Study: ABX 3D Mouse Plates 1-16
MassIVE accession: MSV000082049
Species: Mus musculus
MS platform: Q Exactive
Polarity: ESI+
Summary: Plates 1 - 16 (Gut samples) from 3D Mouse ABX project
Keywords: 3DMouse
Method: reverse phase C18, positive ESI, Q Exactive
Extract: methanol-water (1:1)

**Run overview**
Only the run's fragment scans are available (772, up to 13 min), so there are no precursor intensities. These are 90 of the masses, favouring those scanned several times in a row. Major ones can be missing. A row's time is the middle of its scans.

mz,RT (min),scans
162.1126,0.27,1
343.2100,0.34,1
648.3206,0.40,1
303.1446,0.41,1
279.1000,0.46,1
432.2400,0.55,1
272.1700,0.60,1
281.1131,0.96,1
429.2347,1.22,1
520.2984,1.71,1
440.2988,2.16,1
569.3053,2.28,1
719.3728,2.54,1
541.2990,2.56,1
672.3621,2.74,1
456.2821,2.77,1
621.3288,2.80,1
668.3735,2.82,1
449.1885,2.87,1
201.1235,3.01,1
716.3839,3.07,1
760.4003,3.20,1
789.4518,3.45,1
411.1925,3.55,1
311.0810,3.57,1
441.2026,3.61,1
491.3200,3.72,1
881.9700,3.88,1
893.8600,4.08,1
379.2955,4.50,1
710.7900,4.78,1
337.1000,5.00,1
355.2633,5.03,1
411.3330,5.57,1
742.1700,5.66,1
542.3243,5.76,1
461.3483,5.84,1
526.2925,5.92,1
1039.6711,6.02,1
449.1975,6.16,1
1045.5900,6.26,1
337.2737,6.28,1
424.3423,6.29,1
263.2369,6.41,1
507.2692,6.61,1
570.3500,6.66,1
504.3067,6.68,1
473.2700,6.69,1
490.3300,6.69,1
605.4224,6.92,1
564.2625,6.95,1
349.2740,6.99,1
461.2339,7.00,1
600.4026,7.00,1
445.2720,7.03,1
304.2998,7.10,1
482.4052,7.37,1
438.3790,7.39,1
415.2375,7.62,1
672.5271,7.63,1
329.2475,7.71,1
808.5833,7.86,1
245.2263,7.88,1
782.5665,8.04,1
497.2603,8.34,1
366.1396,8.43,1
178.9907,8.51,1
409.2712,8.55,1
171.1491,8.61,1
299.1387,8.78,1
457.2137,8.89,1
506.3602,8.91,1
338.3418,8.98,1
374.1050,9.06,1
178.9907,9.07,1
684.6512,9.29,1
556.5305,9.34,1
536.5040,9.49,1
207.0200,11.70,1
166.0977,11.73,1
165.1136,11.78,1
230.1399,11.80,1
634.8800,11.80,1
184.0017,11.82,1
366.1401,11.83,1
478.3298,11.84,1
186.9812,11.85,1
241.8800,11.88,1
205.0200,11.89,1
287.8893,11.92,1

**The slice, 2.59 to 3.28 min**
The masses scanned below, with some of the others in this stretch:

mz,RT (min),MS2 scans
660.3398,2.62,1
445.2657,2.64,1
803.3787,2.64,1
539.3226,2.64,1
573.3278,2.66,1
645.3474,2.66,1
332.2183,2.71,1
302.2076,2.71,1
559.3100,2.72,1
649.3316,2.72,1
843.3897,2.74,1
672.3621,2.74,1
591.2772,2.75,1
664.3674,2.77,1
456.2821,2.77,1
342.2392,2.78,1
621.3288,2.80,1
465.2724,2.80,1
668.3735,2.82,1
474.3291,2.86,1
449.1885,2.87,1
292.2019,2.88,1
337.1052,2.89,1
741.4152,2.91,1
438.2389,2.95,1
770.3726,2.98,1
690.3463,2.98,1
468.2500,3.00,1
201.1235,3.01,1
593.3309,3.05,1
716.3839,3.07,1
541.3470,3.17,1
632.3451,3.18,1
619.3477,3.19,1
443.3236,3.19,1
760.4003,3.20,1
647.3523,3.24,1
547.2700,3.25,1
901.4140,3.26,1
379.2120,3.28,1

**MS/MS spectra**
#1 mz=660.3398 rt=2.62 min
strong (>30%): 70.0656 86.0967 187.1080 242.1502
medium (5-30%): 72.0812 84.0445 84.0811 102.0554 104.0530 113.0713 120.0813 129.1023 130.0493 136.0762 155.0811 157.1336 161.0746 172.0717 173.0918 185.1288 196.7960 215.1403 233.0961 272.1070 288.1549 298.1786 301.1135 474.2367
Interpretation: Small ions: 173.0918 C7H13N2O3+, 172.0717 C6H10N3O3+, 157.1336 C8H17N2O+, 136.0762 C8H10NO+, 129.1023 C6H13N2O+, 120.0813 C8H10N+, 113.0713 C5H9N2O+, 102.0554 C4H8NO2+, 86.0967 C5H12N+, 84.0811 C5H10N+, 84.0445 C4H6NO+, 72.0812 C4H10N+, 70.0656 C4H8N+. Commonly read as 86.0967 (leucine or isoleucine immonium), 84.0811 (lysine or pipecolate immonium), 70.0656 (proline immonium), though other structures fit.

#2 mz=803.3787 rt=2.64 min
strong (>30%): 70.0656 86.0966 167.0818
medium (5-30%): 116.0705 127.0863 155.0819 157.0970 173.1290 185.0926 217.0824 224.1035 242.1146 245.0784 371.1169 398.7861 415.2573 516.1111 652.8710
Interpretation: Ion C33H55N8O15+, likely [M+H]+ of C33H54N8O15; structure open. Likely class: Polypeptides.
Peak assignments:
516.1111: C19H22N3O14+
371.1169: C9H19N6O10+
245.0784: C10H9N6O2+
224.1035: C10H14N3O3+
217.0824: C8H13N2O5+
185.0926: C8H13N2O3+
173.1290: C8H17N2O2+
167.0818: C8H11N2O2+
157.0970: C7H13N2O2+
155.0819: C7H11N2O2+
127.0863: C6H11N2O+
116.0705: C5H10NO2+
86.0966: C5H12N+
70.0656: C4H8N+

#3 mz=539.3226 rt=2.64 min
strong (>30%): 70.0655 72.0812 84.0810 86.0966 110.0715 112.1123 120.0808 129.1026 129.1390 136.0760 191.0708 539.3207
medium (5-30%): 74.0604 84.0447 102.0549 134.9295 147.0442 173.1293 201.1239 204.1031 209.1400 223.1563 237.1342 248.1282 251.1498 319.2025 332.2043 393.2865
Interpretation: Ion C30H43N4O5+, likely [M+H]+ of C30H42N4O5; structure open. This scan alone may not settle the call.
Peak assignments:
539.3207: C30H43N4O5+ precursor
393.2865: C21H37N4O3+
319.2025: C18H27N2O3+
251.1498: C12H19N4O2+
248.1282: C14H18NO3+
237.1342: C11H17N4O2+
223.1563: C11H19N4O+
209.1400: C10H17N4O+
204.1031: C12H14NO2+
201.1239: C9H17N2O3+
191.0708: C11H11O3+
173.1293: C8H17N2O2+
147.0442: C9H7O2+
136.0760: C8H10NO+
129.1390: C7H17N2+
129.1026: C6H13N2O+
120.0808: C8H10N+
112.1123: C7H14N+
110.0715: C5H8N3+
102.0549: C4H8NO2+
86.0966: C5H12N+
84.0810: C5H10N+
84.0447: C4H6NO+
74.0604: C3H8NO+
72.0812: C4H10N+
70.0655: C4H8N+

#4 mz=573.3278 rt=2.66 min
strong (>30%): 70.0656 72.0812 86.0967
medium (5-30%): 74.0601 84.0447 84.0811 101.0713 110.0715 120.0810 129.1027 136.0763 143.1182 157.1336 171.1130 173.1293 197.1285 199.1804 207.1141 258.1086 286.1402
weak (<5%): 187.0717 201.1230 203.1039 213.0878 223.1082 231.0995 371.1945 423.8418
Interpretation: Small ions: 171.1130 C8H15N2O2+, 157.1336 C8H17N2O+, 143.1182 C7H15N2O+, 136.0763 C8H10NO+, 129.1027 C6H13N2O+, 120.0810 C8H10N+, 110.0715 C5H8N3+, 101.0713 C4H9N2O+, 86.0967 C5H12N+, 84.0811 C5H10N+, 84.0447 C4H6NO+, 74.0601 C3H8NO+, 72.0812 C4H10N+, 70.0656 C4H8N+. Commonly read as 120.0810 (phenylalanine immonium), 110.0715 (histidine immonium), 86.0967 (leucine or isoleucine immonium), though other structures fit. Tentative formulas, best first: C30H45N4O7+ 0.11.

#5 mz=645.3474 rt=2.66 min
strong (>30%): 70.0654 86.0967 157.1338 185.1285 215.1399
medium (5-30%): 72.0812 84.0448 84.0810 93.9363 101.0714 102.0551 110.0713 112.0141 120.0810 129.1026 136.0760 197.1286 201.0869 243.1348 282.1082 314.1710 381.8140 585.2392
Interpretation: Ion C28H49N6O11+, likely [M+H]+ of C28H48N6O11; structure open.
Peak assignments:
314.1710: C14H24N3O5+
282.1082: C12H16N3O5+
215.1399: C10H19N2O3+
201.0869: C8H13N2O4+
197.1286: C10H17N2O2+
185.1285: C9H17N2O2+
157.1338: C8H17N2O+
136.0760: C8H10NO+
129.1026: C6H13N2O+
120.0810: C8H10N+
112.0141: C3H2N3O2+
110.0713: C5H8N3+
102.0551: C4H8NO2+
101.0714: C4H9N2O+
86.0967: C5H12N+
84.0810: C5H10N+
84.0448: C4H6NO+
72.0812: C4H10N+
70.0654: C4H8N+

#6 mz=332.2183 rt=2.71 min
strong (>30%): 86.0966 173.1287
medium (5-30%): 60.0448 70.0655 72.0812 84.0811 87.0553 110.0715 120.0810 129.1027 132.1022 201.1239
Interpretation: Ion C15H30N3O5+, likely [M+H]+ of C15H29N3O5; structure open. Likely class: Carboxylic acids and derivatives.
Peak assignments:
201.1239: C9H17N2O3+
173.1287: C8H17N2O2+
132.1022: C6H14NO2+
129.1027: C6H13N2O+
120.0810: C8H10N+
110.0715: C5H8N3+
87.0553: C3H7N2O+
86.0966: C5H12N+
84.0811: C5H10N+
72.0812: C4H10N+
70.0655: C4H8N+
60.0448: C2H6NO+
Chance of each structure for C15H29N3O5 [M+H]+:
0.16 Ser-Ile-Ile, CCC(C)C(NC(=O)C(NC(=O)C(N)CO)C(C)CC)C(=O)O
0.10 Ser-Ile-Leu, CCC(C)C(NC(=O)C(N)CO)C(=O)NC(CC(C)C)C(=O)O
0.04 Ser-Leu-Leu, CC(C)CC(NC(=O)C(CC(C)C)NC(=O)C(N)CO)C(=O)O
0.04 Ser-Leu-Ile, CCC(C)C(NC(=O)C(CC(C)C)NC(=O)C(N)CO)C(=O)O
0.66 none of these

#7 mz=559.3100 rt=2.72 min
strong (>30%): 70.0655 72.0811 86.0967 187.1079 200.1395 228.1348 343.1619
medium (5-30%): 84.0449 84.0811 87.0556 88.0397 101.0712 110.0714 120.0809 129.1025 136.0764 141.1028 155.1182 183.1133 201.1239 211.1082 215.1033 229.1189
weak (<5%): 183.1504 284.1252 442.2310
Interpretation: Ion C24H43N6O9+, likely [M+H]+ of C24H42N6O9; structure open. This scan alone may not settle the call.
Peak assignments:
442.2310: C19H32N5O7+
343.1619: C14H23N4O6+
284.1252: C12H18N3O5+
229.1189: C10H17N2O4+
228.1348: C10H18N3O3+
211.1082: C10H15N2O3+
201.1239: C9H17N2O3+
200.1395: C9H18N3O2+
187.1079: C8H15N2O3+
183.1504: C10H19N2O+
183.1133: C9H15N2O2+
155.1182: C8H15N2O+
141.1028: C7H13N2O+
136.0764: C8H10NO+
129.1025: C6H13N2O+
120.0809: C8H10N+
110.0714: C5H8N3+
101.0712: C4H9N2O+
88.0397: C3H6NO2+
87.0556: C3H7N2O+
86.0967: C5H12N+
84.0811: C5H10N+
84.0449: C4H6NO+
72.0811: C4H10N+
70.0655: C4H8N+

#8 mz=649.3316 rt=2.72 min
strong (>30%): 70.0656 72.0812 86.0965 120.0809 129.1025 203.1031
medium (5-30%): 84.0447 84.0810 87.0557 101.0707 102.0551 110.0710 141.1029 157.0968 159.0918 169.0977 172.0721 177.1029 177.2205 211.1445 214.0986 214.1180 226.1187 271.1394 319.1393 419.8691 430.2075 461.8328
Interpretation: Ion C29H45N8O9+, likely [M+H]+ of C29H44N8O9; structure open.
Peak assignments:
430.2075: C20H32NO9+
319.1393: C14H23O8+
271.1394: C10H23O8+
226.1187: C10H16N3O3+
214.1180: C9H16N3O3+
214.0986: C12H12N3O+
211.1445: C11H19N2O2+
203.1031: C8H15N2O4+
177.1029: C10H13N2O+
172.0721: C6H10N3O3+
169.0977: C8H13N2O2+
159.0918: C10H11N2+
157.0968: C7H13N2O2+
141.1029: C7H13N2O+
129.1025: C6H13N2O+
120.0809: C8H10N+
110.0710: C5H8N3+
102.0551: C4H8NO2+
101.0707: C4H9N2O+
87.0557: C3H7N2O+
86.0965: C5H12N+
84.0810: C5H10N+
84.0447: C4H6NO+
72.0812: C4H10N+
70.0656: C4H8N+

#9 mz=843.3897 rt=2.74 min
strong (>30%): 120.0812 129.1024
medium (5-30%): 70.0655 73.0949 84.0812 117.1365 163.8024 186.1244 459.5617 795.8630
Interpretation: Ion C39H55N8O13+, likely [M+H]+ of C39H54N8O13; structure open. Likely class: Polypeptides.
Peak assignments:
186.1244: C8H16N3O2+
129.1024: C6H13N2O+
120.0812: C8H10N+
84.0812: C5H10N+
70.0655: C4H8N+

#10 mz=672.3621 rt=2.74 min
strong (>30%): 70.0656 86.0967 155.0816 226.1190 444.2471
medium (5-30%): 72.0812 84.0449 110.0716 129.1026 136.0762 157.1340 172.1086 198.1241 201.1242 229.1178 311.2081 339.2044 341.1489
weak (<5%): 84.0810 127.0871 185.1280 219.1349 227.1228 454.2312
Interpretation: Small ions: 172.1086 C7H14N3O2+, 157.1340 C8H17N2O+, 155.0816 C7H11N2O2+, 136.0762 C8H10NO+, 129.1026 C6H13N2O+, 110.0716 C5H8N3+, 86.0967 C5H12N+, 84.0449 C4H6NO+, 72.0812 C4H10N+, 70.0656 C4H8N+. Commonly read as 86.0967 (leucine or isoleucine immonium), 70.0656 (proline immonium), though other structures fit.

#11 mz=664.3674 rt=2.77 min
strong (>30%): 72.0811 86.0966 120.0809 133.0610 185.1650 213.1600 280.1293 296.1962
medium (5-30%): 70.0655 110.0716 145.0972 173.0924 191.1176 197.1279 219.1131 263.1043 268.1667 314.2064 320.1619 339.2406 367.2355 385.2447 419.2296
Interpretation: Ion C31H50N7O9+, likely [M+H]+ of C31H49N7O9; structure open. Likely class: Carboxylic acids and derivatives.
Peak assignments:
367.2355: C18H31N4O4+
314.2064: C13H26N6O3+•
280.1293: C13H18N3O4+
268.1667: C13H22N3O3+
263.1043: C14H11N6+
219.1131: C12H15N2O2+
213.1600: C11H21N2O2+
197.1279: C10H17N2O2+
191.1176: C11H15N2O+
185.1650: C10H21N2O+
173.0924: C7H13N2O3+
145.0972: C6H13N2O2+
133.0610: C4H9N2O3+
120.0809: C8H10N+
110.0716: C5H8N3+
86.0966: C5H12N+
72.0811: C4H10N+
70.0655: C4H8N+

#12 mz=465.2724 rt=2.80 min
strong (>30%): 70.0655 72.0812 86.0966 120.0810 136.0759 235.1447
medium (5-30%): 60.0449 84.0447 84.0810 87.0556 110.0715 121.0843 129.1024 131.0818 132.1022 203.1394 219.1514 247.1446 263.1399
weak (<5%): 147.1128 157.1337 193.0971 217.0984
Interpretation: Best ion formula, uncertain: C23H37N4O6+.
Peak assignments:
263.1399: C14H19N2O3+
247.1446: C14H19N2O2+
235.1447: C13H19N2O2+
217.0984: C12H13N2O2+
203.1394: C9H19N2O3+
193.0971: C10H13N2O2+
157.1337: C8H17N2O+
147.1128: C6H15N2O2+
136.0759: C8H10NO+
132.1022: C6H14NO2+
131.0818: C5H11N2O2+
129.1024: C6H13N2O+
120.0810: C8H10N+
110.0715: C5H8N3+
87.0556: C3H7N2O+
86.0966: C5H12N+
84.0810: C5H10N+
84.0447: C4H6NO+
72.0812: C4H10N+
70.0655: C4H8N+
60.0449: C2H6NO+

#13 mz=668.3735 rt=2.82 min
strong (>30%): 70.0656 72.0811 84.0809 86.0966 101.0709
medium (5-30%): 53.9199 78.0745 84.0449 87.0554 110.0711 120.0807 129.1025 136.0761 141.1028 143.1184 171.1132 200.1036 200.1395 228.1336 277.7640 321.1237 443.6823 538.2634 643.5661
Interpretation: Small ions: 171.1132 C8H15N2O2+, 143.1184 C7H15N2O+, 141.1028 C7H13N2O+, 136.0761 C8H10NO+, 129.1025 C6H13N2O+, 120.0807 C8H10N+, 110.0711 C5H8N3+, 101.0709 C4H9N2O+, 87.0554 C3H7N2O+, 86.0966 C5H12N+, 84.0809 C5H10N+, 84.0449 C4H6NO+, 72.0811 C4H10N+, 70.0656 C4H8N+. Commonly read as 120.0807 (phenylalanine immonium), 86.0966 (leucine or isoleucine immonium), 84.0809 (lysine or pipecolate immonium), though other structures fit.

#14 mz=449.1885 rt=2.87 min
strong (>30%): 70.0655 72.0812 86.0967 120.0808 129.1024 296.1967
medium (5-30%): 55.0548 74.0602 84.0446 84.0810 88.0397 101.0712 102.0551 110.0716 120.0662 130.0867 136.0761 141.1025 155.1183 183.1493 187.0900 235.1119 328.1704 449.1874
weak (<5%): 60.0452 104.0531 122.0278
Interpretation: Small ions: 155.1183 C8H15N2O+, 141.1025 C7H13N2O+, 136.0761 C8H10NO+, 130.0867 C6H12NO2+, 129.1024 C6H13N2O+, 120.0808 C8H10N+, 120.0662 C4H10NO3+, 110.0716 C5H8N3+, 102.0551 C4H8NO2+, 101.0712 C4H9N2O+, 88.0397 C3H6NO2+, 86.0967 C5H12N+, 84.0810 C5H10N+, 84.0446 C4H6NO+, 74.0602 C3H8NO+, 72.0812 C4H10N+, 70.0655 C4H8N+, 55.0548 C4H7+. Commonly read as 120.0808 (phenylalanine immonium), 110.0716 (histidine immonium), 86.0967 (leucine or isoleucine immonium), though other structures fit. Tentative formulas, best first: C17H29N4O10+ 0.46; C18H33N4O5S2+ 0.10.

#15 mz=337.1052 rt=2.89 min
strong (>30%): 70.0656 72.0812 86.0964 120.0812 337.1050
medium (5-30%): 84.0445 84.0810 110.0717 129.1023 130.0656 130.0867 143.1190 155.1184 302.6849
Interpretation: Small ions: 155.1184 C8H15N2O+, 130.0867 C6H12NO2+, 130.0656 C9H8N+, 129.1023 C6H13N2O+, 120.0812 C8H10N+, 110.0717 C5H8N3+, 86.0964 C5H12N+, 84.0810 C5H10N+, 84.0445 C4H6NO+, 72.0812 C4H10N+, 70.0656 C4H8N+. Commonly read as 120.0812 (phenylalanine immonium), 86.0964 (leucine or isoleucine immonium), 84.0810 (lysine or pipecolate immonium), though other structures fit.

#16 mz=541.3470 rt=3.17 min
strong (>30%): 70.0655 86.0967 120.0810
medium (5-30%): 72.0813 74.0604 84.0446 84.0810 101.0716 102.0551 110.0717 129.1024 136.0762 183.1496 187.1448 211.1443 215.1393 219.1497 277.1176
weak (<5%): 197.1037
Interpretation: Small ions: 136.0762 C8H10NO+, 129.1024 C6H13N2O+, 120.0810 C8H10N+, 110.0717 C5H8N3+, 102.0551 C4H8NO2+, 101.0716 C4H9N2O+, 86.0967 C5H12N+, 84.0810 C5H10N+, 84.0446 C4H6NO+, 74.0604 C3H8NO+, 72.0813 C4H10N+, 70.0655 C4H8N+. Commonly read as 120.0810 (phenylalanine immonium), 86.0967 (leucine or isoleucine immonium), 84.0810 (lysine or pipecolate immonium), though other structures fit.

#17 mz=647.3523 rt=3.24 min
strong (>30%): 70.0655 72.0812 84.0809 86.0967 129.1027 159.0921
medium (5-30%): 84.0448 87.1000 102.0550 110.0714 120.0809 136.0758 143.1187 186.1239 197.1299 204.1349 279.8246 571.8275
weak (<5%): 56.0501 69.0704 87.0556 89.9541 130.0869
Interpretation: Small ions: 159.0921 C10H11N2+, 143.1187 C7H15N2O+, 136.0758 C8H10NO+, 129.1027 C6H13N2O+, 120.0809 C8H10N+, 110.0714 C5H8N3+, 102.0550 C4H8NO2+, 86.0967 C5H12N+, 84.0809 C5H10N+, 84.0448 C4H6NO+, 72.0812 C4H10N+, 70.0655 C4H8N+. Commonly read as 159.0921 (tryptophan immonium), 136.0758 (tyrosine immonium), 120.0809 (phenylalanine immonium), though other structures fit.

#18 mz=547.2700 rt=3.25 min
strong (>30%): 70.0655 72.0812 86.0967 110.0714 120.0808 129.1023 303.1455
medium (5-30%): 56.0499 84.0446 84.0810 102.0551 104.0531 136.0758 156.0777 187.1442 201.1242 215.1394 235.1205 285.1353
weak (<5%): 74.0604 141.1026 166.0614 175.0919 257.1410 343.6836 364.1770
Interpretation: Small ions: 136.0758 C8H10NO+, 129.1023 C6H13N2O+, 120.0808 C8H10N+, 110.0714 C5H8N3+, 102.0551 C4H8NO2+, 86.0967 C5H12N+, 84.0810 C5H10N+, 84.0446 C4H6NO+, 72.0812 C4H10N+, 70.0655 C4H8N+, 56.0499 C3H6N+. Commonly read as 136.0758 (tyrosine immonium), 120.0808 (phenylalanine immonium), 110.0714 (histidine immonium), though other structures fit. Tentative formulas, best first: C26H39N6O5S+ 0.12.

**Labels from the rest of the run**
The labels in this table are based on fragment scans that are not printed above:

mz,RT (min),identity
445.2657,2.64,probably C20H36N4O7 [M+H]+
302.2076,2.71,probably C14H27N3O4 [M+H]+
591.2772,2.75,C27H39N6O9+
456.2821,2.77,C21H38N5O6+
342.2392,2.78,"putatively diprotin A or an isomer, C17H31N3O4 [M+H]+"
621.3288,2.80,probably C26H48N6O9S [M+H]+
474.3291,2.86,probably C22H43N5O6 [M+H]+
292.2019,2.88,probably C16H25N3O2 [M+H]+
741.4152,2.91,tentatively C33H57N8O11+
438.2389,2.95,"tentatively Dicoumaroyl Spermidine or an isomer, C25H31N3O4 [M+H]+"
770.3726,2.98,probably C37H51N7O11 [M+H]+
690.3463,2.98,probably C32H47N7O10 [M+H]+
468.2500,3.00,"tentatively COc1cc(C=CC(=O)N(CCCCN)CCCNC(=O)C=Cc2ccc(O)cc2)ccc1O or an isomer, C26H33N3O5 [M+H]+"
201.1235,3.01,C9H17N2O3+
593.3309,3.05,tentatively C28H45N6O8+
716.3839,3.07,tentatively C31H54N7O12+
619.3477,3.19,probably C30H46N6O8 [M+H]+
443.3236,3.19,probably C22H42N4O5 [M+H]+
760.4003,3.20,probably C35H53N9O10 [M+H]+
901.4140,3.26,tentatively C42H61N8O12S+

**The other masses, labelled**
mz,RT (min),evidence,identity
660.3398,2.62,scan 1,not assigned
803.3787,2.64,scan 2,probably C33H54N8O15 [M+H]+
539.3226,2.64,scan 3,probably C30H42N4O5 [M+H]+
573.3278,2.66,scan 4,not assigned
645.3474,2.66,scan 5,probably C28H48N6O11 [M+H]+
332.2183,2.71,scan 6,probably C15H29N3O5 [M+H]+
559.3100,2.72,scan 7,probably C24H42N6O9 [M+H]+
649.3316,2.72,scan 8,probably C29H44N8O9 [M+H]+
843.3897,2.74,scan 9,probably C39H54N8O13 [M+H]+
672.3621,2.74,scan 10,not assigned
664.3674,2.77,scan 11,probably C31H49N7O9 [M+H]+
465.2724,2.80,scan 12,tentatively C23H37N4O6+
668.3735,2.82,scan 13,not assigned
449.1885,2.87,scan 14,not assigned
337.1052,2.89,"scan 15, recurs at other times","not assigned (perhaps background, or a peak's tail)"
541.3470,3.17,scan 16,not assigned
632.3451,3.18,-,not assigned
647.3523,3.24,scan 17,not assigned
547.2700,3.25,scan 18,not assigned
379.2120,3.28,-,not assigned